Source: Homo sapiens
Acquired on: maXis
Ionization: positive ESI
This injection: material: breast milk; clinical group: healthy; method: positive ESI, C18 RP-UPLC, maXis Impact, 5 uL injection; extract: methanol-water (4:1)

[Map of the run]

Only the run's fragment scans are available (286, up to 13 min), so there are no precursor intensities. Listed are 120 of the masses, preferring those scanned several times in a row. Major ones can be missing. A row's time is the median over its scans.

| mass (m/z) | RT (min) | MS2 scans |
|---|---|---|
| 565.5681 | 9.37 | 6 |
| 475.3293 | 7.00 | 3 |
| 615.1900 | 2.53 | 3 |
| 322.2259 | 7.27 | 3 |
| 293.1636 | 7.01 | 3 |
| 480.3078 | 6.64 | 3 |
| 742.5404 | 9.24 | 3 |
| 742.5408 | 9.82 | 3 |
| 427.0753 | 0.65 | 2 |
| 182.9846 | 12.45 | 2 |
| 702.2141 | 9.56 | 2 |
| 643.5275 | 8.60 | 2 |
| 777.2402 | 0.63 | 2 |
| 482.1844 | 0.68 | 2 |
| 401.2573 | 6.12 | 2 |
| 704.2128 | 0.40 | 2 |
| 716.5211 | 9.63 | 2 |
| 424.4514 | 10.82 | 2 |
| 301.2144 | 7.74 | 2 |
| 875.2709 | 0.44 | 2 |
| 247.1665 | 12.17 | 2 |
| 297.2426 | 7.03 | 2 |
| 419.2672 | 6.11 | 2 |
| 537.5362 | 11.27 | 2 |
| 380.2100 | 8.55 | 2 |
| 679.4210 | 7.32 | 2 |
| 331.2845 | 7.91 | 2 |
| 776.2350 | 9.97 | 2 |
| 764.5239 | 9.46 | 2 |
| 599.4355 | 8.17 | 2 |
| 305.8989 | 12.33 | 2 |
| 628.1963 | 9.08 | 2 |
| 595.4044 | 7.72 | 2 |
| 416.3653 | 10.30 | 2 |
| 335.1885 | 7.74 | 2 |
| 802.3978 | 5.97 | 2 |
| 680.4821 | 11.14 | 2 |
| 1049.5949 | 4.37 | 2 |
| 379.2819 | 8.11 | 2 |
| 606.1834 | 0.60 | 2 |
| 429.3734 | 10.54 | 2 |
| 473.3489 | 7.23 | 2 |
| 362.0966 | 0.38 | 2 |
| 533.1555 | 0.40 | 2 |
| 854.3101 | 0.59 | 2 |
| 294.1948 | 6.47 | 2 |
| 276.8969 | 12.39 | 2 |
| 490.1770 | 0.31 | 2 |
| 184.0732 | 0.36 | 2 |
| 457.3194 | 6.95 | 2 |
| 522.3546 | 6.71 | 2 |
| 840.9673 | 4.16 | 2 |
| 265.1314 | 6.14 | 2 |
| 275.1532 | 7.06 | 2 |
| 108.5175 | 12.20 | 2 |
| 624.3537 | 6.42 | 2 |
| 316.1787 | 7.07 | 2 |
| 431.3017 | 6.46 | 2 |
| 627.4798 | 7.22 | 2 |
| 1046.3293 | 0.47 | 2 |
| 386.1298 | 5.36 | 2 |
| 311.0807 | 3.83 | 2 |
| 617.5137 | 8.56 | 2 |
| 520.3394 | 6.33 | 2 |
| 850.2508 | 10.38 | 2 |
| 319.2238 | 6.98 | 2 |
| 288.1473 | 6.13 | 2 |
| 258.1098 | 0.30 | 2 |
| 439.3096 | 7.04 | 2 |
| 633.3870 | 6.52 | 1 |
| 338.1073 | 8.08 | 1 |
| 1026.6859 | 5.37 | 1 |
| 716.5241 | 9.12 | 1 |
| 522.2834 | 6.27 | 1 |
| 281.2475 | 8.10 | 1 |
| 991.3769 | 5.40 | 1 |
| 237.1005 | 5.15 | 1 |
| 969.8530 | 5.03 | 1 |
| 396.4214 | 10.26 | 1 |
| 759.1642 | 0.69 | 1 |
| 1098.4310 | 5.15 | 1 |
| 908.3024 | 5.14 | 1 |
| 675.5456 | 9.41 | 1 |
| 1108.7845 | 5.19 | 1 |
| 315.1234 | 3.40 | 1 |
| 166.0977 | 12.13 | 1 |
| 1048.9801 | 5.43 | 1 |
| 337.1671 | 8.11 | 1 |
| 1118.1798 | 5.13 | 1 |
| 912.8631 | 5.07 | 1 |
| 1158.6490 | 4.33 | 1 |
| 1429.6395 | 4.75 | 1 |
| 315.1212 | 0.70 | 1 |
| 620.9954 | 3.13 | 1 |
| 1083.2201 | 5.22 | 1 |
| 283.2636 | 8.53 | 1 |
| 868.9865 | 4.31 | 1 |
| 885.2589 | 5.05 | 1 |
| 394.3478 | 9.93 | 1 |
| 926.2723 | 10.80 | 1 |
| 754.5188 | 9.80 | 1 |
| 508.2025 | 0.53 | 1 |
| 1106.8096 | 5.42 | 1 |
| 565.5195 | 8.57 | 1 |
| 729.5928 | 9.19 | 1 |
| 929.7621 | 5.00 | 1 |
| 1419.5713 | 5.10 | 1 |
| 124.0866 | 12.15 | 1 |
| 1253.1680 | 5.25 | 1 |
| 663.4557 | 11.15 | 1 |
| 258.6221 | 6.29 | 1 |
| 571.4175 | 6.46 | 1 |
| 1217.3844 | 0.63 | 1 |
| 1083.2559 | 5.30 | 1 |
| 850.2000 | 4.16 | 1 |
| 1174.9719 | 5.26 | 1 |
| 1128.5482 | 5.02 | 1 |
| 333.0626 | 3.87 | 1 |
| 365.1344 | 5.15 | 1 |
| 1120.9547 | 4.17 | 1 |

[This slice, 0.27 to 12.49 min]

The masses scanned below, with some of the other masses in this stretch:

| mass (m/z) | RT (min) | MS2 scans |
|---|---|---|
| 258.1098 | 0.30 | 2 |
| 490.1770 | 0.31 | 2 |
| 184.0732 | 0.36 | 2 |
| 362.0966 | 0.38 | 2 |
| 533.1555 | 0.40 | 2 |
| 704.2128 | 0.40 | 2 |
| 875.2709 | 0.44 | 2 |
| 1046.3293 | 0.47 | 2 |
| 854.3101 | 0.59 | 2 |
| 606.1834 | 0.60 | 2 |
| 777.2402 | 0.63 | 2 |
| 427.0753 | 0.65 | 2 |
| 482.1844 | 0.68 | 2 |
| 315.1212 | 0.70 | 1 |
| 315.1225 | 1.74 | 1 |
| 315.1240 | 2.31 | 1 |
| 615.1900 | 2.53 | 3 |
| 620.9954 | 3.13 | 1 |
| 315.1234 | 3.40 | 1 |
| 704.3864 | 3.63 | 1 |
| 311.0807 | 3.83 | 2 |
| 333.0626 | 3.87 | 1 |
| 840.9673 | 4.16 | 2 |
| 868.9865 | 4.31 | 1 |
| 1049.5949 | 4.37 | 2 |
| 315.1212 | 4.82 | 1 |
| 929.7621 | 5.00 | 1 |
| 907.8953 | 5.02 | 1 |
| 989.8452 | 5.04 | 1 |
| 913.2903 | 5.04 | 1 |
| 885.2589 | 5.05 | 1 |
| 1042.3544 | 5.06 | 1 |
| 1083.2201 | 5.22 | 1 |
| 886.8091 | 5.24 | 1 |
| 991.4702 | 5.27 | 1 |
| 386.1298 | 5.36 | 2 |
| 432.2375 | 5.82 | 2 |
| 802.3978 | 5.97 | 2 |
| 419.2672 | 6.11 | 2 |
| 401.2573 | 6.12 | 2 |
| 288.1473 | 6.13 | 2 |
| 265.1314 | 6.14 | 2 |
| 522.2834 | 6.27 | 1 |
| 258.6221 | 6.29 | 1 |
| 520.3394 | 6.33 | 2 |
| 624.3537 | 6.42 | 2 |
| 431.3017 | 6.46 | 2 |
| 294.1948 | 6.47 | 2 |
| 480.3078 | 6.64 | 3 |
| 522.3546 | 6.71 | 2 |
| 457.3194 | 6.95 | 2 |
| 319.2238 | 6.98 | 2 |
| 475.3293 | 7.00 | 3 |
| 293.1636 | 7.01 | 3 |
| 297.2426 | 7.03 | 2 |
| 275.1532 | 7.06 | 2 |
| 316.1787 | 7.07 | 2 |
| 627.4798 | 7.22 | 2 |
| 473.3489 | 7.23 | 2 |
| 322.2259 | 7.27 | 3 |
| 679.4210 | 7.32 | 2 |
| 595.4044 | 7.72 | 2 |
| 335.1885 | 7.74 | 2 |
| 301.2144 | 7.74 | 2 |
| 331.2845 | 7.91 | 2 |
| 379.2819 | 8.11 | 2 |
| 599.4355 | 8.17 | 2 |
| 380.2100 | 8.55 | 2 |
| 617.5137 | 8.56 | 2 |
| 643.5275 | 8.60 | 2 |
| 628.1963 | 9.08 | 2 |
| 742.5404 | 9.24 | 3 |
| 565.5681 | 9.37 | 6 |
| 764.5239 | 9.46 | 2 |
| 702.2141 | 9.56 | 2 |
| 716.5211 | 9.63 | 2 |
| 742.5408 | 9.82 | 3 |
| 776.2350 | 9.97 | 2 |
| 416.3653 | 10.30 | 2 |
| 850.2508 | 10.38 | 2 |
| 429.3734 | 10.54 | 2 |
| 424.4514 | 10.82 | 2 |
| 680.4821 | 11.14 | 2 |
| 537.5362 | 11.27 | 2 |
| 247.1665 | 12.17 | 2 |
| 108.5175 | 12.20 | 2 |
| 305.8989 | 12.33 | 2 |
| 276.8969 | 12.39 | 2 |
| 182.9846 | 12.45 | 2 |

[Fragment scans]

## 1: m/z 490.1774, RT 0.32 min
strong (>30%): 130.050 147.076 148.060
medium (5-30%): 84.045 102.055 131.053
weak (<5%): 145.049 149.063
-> Probably not a sample metabolite as such: magnesium adduct ion, MgC17H30N4O11+. Confidence 0.56.

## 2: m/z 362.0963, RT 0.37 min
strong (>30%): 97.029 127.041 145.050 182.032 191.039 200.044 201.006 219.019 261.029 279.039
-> Mass differences fit C6H10O5 to 200.044, C6H12O6 to 182.032. Fragments with one fitting formula: 97.029 C5H5O2+.

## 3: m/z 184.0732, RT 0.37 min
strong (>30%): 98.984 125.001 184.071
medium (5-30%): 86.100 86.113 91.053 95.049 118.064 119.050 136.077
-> The ion is C5H15NO4P+. A better scan would help confirm this. Confidence 0.97.
Fragment ions:
m/z 98.984 H4O4P+ loss of C5H11N
m/z 125.001 C2H6O4P+ loss of C3H9N

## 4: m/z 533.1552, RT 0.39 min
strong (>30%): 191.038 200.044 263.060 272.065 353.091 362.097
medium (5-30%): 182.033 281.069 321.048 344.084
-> Mass differences fit C6H12O6 to 353.091. Candidate ion formulas, none certain: C20H29N4O11S+ 0.15.

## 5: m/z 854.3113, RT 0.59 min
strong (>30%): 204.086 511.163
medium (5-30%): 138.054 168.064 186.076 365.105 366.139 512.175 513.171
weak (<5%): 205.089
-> The ion is C32H56NO25+. A better scan would help confirm this.

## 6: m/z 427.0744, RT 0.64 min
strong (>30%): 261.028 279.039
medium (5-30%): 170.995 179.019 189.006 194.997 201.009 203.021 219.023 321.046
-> No confident match or formula.

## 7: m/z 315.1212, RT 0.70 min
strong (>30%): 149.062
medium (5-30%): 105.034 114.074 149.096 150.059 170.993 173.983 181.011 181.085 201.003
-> The ion is C18H19O5+. A better scan would help confirm this. Some main peaks are unassigned, so the spectrum may be mixed.

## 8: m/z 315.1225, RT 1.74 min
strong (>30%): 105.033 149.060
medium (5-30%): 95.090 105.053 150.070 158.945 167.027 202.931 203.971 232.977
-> [M+H]+ of C18H18O5; best candidate, uncertain: Diethylene glycol dibenzoate, O=C(OCCOCCOC(=O)c1ccccc1)c1ccccc1. Confidence 0.70.
Candidates for C18H18O5 [M+H]+, with the chance of each:
Diethylene glycol dibenzoate, O=C(OCCOCCOC(=O)c1ccccc1)c1ccccc1: 0.70
not listed: 0.30
Fragment ions:
m/z 105.033 C7H5O+
m/z 149.060 C9H9O2+ loss of C9H10O3

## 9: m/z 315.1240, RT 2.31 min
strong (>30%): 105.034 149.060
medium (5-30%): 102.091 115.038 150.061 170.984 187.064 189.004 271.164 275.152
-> [M+H]+ of C18H18O5; best candidate, uncertain: Diethylene glycol dibenzoate, O=C(OCCOCCOC(=O)c1ccccc1)c1ccccc1. A better scan would help confirm this. Confidence 0.64.
Candidates for C18H18O5 [M+H]+, with the chance of each:
Diethylene glycol dibenzoate, O=C(OCCOCCOC(=O)c1ccccc1)c1ccccc1: 0.64
not listed: 0.36
Fragment ions:
m/z 105.034 C7H5O+
m/z 115.038 C5H7O3+
m/z 149.060 C9H9O2+ loss of C9H10O3

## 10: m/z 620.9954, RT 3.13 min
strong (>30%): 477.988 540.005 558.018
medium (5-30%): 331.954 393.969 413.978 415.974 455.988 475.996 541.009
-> Reads as inorganic or metal-containing ion. Confidence 0.80.

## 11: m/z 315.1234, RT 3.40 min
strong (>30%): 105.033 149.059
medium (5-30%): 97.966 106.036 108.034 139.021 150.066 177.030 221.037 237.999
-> Best ion formula, uncertain: C18H19O5+.

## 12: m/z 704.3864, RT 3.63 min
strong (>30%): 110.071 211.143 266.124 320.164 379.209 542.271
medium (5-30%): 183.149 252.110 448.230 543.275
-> Fragments with one fitting formula: 110.071 C5H8N3+. Often a marker: 110.071 (histidine immonium); isomers are possible.

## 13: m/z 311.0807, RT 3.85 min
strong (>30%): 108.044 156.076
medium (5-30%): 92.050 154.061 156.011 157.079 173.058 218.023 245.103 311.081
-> [M+H]+ of C12H14N4O4S, probably Sulfadimethoxine, COc1cc(NS(=O)(=O)c2ccc(N)cc2)nc(OC)n1. Confidence 0.78. Likely class: Benzene and substituted derivatives.
Candidates for C12H14N4O4S [M+H]+, with the chance of each:
Sulfadimethoxine, COc1cc(NS(=O)(=O)c2ccc(N)cc2)nc(OC)n1: 0.78
sulphamoprine, COc1cc(OC)nc(NS(=O)(=O)c2ccc(N)cc2)n1: 0.09
Sulfadoxine, COc1ncnc(NS(=O)(=O)c2ccc(N)cc2)c1OC: 0.05
not listed: 0.08
Fragment ions:
m/z 92.050 C6H6N+ from *c1ccc(N)cc1
m/z 108.044 C6H6NO+
m/z 154.061 C6H8N3O2+ from *Nc1cc(OC)nc(OC)n1
m/z 156.011 C6H6NO2S+ from *S(=O)(=O)c1ccc(N)cc1
m/z 156.076 C6H10N3O2+ from *Nc1cc(OC)nc(OC)n1
m/z 173.058 C9H7N3O+•
m/z 218.023 C6H8N3O4S+ from *S(=O)(=O)Nc1cc(OC)nc(OC)n1
m/z 245.103 C12H13N4O2+ loss of H2O2S
m/z 311.081 C12H15N4O4S+ (precursor)

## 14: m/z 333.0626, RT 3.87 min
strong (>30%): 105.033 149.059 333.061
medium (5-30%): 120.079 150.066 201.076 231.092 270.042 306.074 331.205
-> Comes out with scan 13, and together they fit one molecule, C12H14N4O4S, as [M+H]+ there and [M+Na]+ here. [M+Na]+ of C12H14N4O4S; best candidate, uncertain: Sulfadimethoxine, COc1cc(NS(=O)(=O)c2ccc(N)cc2)nc(OC)n1. Another ion of the same compound would help confirm this. Confidence 0.52.
Fragment ions:
m/z 105.033 C7H5O+
m/z 120.079 C6H11NNa+
m/z 149.059 C9H9O2+ loss of C3H5N4NaO2S
m/z 150.066 C7H8N3O+ loss of C5H6NNaO3S
m/z 201.076 C8H10N4NaO+ loss of C4H4O3S
m/z 333.061 C12H14N4NaO4S+ (precursor)

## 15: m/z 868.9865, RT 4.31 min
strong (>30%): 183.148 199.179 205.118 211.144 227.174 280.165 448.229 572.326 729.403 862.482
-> No confident match or formula.

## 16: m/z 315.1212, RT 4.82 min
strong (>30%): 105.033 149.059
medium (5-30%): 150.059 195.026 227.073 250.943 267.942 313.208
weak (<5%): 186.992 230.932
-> [M+H]+ of C18H18O5; best candidate, uncertain: Diethylene glycol dibenzoate, O=C(OCCOCCOC(=O)c1ccccc1)c1ccccc1. A better scan would help confirm this. Confidence 0.55.
Candidates for C18H18O5 [M+H]+, with the chance of each:
Diethylene glycol dibenzoate, O=C(OCCOCCOC(=O)c1ccccc1)c1ccccc1: 0.55
not listed: 0.45
Fragment ions:
m/z 105.033 C7H5O+
m/z 149.059 C9H9O2+ loss of C9H10O3

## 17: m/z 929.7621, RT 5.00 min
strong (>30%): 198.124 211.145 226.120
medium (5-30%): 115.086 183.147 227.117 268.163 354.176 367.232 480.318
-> Fragments with one fitting formula: 115.086 C5H11N2O+.

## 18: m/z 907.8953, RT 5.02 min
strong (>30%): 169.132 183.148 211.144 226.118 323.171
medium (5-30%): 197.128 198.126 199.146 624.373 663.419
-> Not annotated.

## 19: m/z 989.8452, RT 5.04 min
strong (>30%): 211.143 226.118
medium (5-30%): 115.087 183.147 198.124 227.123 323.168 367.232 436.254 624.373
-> Fragments with one fitting formula: 115.087 C5H11N2O+.

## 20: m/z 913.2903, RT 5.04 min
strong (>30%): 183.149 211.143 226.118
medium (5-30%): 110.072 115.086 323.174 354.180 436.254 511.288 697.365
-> Fragments with one fitting formula: 115.086 C5H11N2O+.

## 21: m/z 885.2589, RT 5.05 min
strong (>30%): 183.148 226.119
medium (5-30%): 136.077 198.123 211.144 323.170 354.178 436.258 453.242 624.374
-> Unknown.

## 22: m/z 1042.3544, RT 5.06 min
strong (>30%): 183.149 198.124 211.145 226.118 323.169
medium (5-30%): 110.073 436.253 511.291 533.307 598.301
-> Not annotated.

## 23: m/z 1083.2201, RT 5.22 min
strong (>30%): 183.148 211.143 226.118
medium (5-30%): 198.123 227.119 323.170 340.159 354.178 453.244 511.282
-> No confident match or formula.

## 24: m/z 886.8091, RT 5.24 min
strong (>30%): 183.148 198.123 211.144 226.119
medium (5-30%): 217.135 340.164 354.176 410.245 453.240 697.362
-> Unassigned.

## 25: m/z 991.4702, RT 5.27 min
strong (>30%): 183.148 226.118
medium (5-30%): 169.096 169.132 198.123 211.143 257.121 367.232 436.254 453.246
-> No annotation.

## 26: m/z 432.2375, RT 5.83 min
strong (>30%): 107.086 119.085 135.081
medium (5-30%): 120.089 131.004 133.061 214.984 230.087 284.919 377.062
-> The ion is C24H34NO6+. A better scan would help confirm this. Confidence 0.97.
Fragment ions:
m/z 107.086 C8H11+
m/z 119.085 C9H11+
m/z 135.081 C9H11O+

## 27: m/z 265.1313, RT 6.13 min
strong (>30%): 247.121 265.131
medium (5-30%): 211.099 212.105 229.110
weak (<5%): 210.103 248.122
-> Mass differences fit H2O to 247.121, 2 H2O to 229.110, 3 H2O to 211.099. Candidate ion formulas, none certain: C10H22N2O4P+ 0.28.

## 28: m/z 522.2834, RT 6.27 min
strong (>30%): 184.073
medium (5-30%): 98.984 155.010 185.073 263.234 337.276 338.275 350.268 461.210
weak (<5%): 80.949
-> Best ion formula, uncertain: C24H45NO9P+. Confidence 0.64. Likely class: Glycerophospholipids.
Fragment ions:
m/z 98.984 H4O4P+
m/z 155.010 C3H8O5P+
m/z 184.073 C5H15NO4P+
m/z 350.268 C21H36NO3+ loss of C3H9O6P

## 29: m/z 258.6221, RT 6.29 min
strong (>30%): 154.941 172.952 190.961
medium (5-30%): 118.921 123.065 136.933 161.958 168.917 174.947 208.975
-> Reads as inorganic or metal-containing ion. Confidence 0.80.

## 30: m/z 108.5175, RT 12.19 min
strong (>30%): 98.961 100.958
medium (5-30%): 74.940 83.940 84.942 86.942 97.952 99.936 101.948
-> Reads as inorganic or metal-containing ion. Confidence 0.80.

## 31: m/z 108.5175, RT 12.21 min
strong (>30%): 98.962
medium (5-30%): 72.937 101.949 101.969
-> Reads as inorganic or metal-containing ion. A better scan would help confirm this. Confidence 0.78.

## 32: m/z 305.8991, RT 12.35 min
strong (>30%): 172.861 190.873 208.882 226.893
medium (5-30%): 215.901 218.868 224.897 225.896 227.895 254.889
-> Reads as inorganic or metal-containing ion. Confidence 0.80.

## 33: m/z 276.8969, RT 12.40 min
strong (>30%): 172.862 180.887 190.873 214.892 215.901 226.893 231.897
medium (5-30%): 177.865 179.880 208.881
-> Reads as inorganic or metal-containing ion. Confidence 0.80.

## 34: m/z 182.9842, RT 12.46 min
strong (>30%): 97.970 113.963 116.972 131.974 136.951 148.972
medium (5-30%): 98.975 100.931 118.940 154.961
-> Reads as inorganic or metal-containing ion. Confidence 0.80.

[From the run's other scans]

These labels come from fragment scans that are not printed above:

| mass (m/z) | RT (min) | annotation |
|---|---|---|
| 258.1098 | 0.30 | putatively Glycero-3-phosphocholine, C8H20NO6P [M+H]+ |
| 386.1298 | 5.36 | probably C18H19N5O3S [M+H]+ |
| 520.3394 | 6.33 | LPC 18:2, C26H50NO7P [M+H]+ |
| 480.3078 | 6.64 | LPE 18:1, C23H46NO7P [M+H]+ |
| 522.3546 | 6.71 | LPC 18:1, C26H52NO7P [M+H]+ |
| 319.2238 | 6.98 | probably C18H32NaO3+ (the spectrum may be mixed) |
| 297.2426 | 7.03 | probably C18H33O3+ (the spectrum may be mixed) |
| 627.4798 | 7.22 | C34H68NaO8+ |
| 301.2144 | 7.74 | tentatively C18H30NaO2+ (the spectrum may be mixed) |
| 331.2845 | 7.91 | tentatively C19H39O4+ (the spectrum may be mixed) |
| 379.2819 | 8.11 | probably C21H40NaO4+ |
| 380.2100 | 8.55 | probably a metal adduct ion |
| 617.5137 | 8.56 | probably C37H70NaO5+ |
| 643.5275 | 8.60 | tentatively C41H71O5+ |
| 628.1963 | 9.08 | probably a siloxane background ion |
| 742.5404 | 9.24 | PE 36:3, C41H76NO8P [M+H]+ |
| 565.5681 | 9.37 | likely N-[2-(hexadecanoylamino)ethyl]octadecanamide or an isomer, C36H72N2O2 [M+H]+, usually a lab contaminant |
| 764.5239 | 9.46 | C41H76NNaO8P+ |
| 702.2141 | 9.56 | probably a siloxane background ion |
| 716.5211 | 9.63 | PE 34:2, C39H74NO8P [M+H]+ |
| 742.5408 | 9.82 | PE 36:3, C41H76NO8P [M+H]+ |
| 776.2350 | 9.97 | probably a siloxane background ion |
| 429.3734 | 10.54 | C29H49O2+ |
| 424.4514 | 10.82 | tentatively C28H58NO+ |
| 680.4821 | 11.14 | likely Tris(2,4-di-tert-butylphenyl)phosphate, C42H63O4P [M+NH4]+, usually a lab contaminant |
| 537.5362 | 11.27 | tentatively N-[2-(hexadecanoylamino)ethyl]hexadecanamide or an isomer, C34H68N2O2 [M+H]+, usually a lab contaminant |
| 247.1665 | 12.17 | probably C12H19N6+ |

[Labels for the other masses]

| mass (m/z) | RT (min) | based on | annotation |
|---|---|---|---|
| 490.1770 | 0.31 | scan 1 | probably a magnesium adduct ion |
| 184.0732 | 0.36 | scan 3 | probably C5H15NO4P+ |
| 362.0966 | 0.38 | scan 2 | unassigned |
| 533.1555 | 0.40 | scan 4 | unassigned |
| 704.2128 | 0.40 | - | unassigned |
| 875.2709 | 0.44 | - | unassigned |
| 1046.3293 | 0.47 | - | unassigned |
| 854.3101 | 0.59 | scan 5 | probably C32H56NO25+ |
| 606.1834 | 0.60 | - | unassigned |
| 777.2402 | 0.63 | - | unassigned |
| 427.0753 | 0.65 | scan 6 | unassigned |
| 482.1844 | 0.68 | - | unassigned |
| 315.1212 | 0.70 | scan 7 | probably C18H19O5+ (the spectrum may be mixed) |
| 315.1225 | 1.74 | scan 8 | tentatively Diethylene glycol dibenzoate, C18H18O5 [M+H]+, usually a lab contaminant |
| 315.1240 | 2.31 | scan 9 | tentatively Diethylene glycol dibenzoate, C18H18O5 [M+H]+, usually a lab contaminant |
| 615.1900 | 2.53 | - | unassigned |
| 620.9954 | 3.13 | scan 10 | probably an inorganic or metal-containing ion |
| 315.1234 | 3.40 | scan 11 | tentatively C18H19O5+ |
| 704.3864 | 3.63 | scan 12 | unassigned |
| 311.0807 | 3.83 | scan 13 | likely Sulfadimethoxine, C12H14N4O4S [M+H]+, often an added standard |
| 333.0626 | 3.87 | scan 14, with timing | probably [M+Na]+ of the molecule that gives 311.0807 (likely Sulfadimethoxine), often an added standard |
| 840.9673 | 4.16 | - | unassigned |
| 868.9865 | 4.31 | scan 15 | unassigned |
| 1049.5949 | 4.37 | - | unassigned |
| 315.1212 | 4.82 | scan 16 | tentatively Diethylene glycol dibenzoate, C18H18O5 [M+H]+, usually a lab contaminant |
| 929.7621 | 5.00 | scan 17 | unassigned |
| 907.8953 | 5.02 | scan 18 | unassigned |
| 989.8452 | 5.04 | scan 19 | unassigned |
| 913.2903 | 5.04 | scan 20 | unassigned |
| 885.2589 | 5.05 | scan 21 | unassigned |
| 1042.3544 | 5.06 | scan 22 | unassigned |
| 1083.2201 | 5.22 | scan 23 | unassigned |
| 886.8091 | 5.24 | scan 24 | unassigned |
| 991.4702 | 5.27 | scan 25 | unassigned |
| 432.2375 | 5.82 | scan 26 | probably C24H34NO6+ |
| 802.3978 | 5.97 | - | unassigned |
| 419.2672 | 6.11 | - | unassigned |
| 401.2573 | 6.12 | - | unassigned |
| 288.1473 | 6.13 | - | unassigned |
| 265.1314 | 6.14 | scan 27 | unassigned |
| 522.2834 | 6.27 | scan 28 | tentatively C24H45NO9P+ |
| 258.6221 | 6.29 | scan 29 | probably an inorganic or metal-containing ion |
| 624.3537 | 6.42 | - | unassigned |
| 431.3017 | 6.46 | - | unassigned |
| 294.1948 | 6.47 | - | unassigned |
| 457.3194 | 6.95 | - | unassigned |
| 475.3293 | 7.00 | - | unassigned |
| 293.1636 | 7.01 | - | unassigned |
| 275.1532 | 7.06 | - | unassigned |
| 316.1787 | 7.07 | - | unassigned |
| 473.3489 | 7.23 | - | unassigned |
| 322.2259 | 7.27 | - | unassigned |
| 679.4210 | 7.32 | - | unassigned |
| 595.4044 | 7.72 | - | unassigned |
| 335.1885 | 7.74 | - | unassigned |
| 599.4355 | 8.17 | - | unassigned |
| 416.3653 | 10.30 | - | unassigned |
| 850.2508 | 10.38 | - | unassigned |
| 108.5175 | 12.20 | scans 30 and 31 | probably an inorganic or metal-containing ion |
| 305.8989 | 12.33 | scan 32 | probably an inorganic or metal-containing ion |
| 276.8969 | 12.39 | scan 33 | probably an inorganic or metal-containing ion |
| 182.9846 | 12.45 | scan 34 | probably an inorganic or metal-containing ion |

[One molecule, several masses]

- At 3.83 min, 2 masses probably come from one molecule, likely Sulfadimethoxine (C12H14N4O4S), often an added standard: 311.0807 [M+H]+ and 333.0626 [M+Na]+.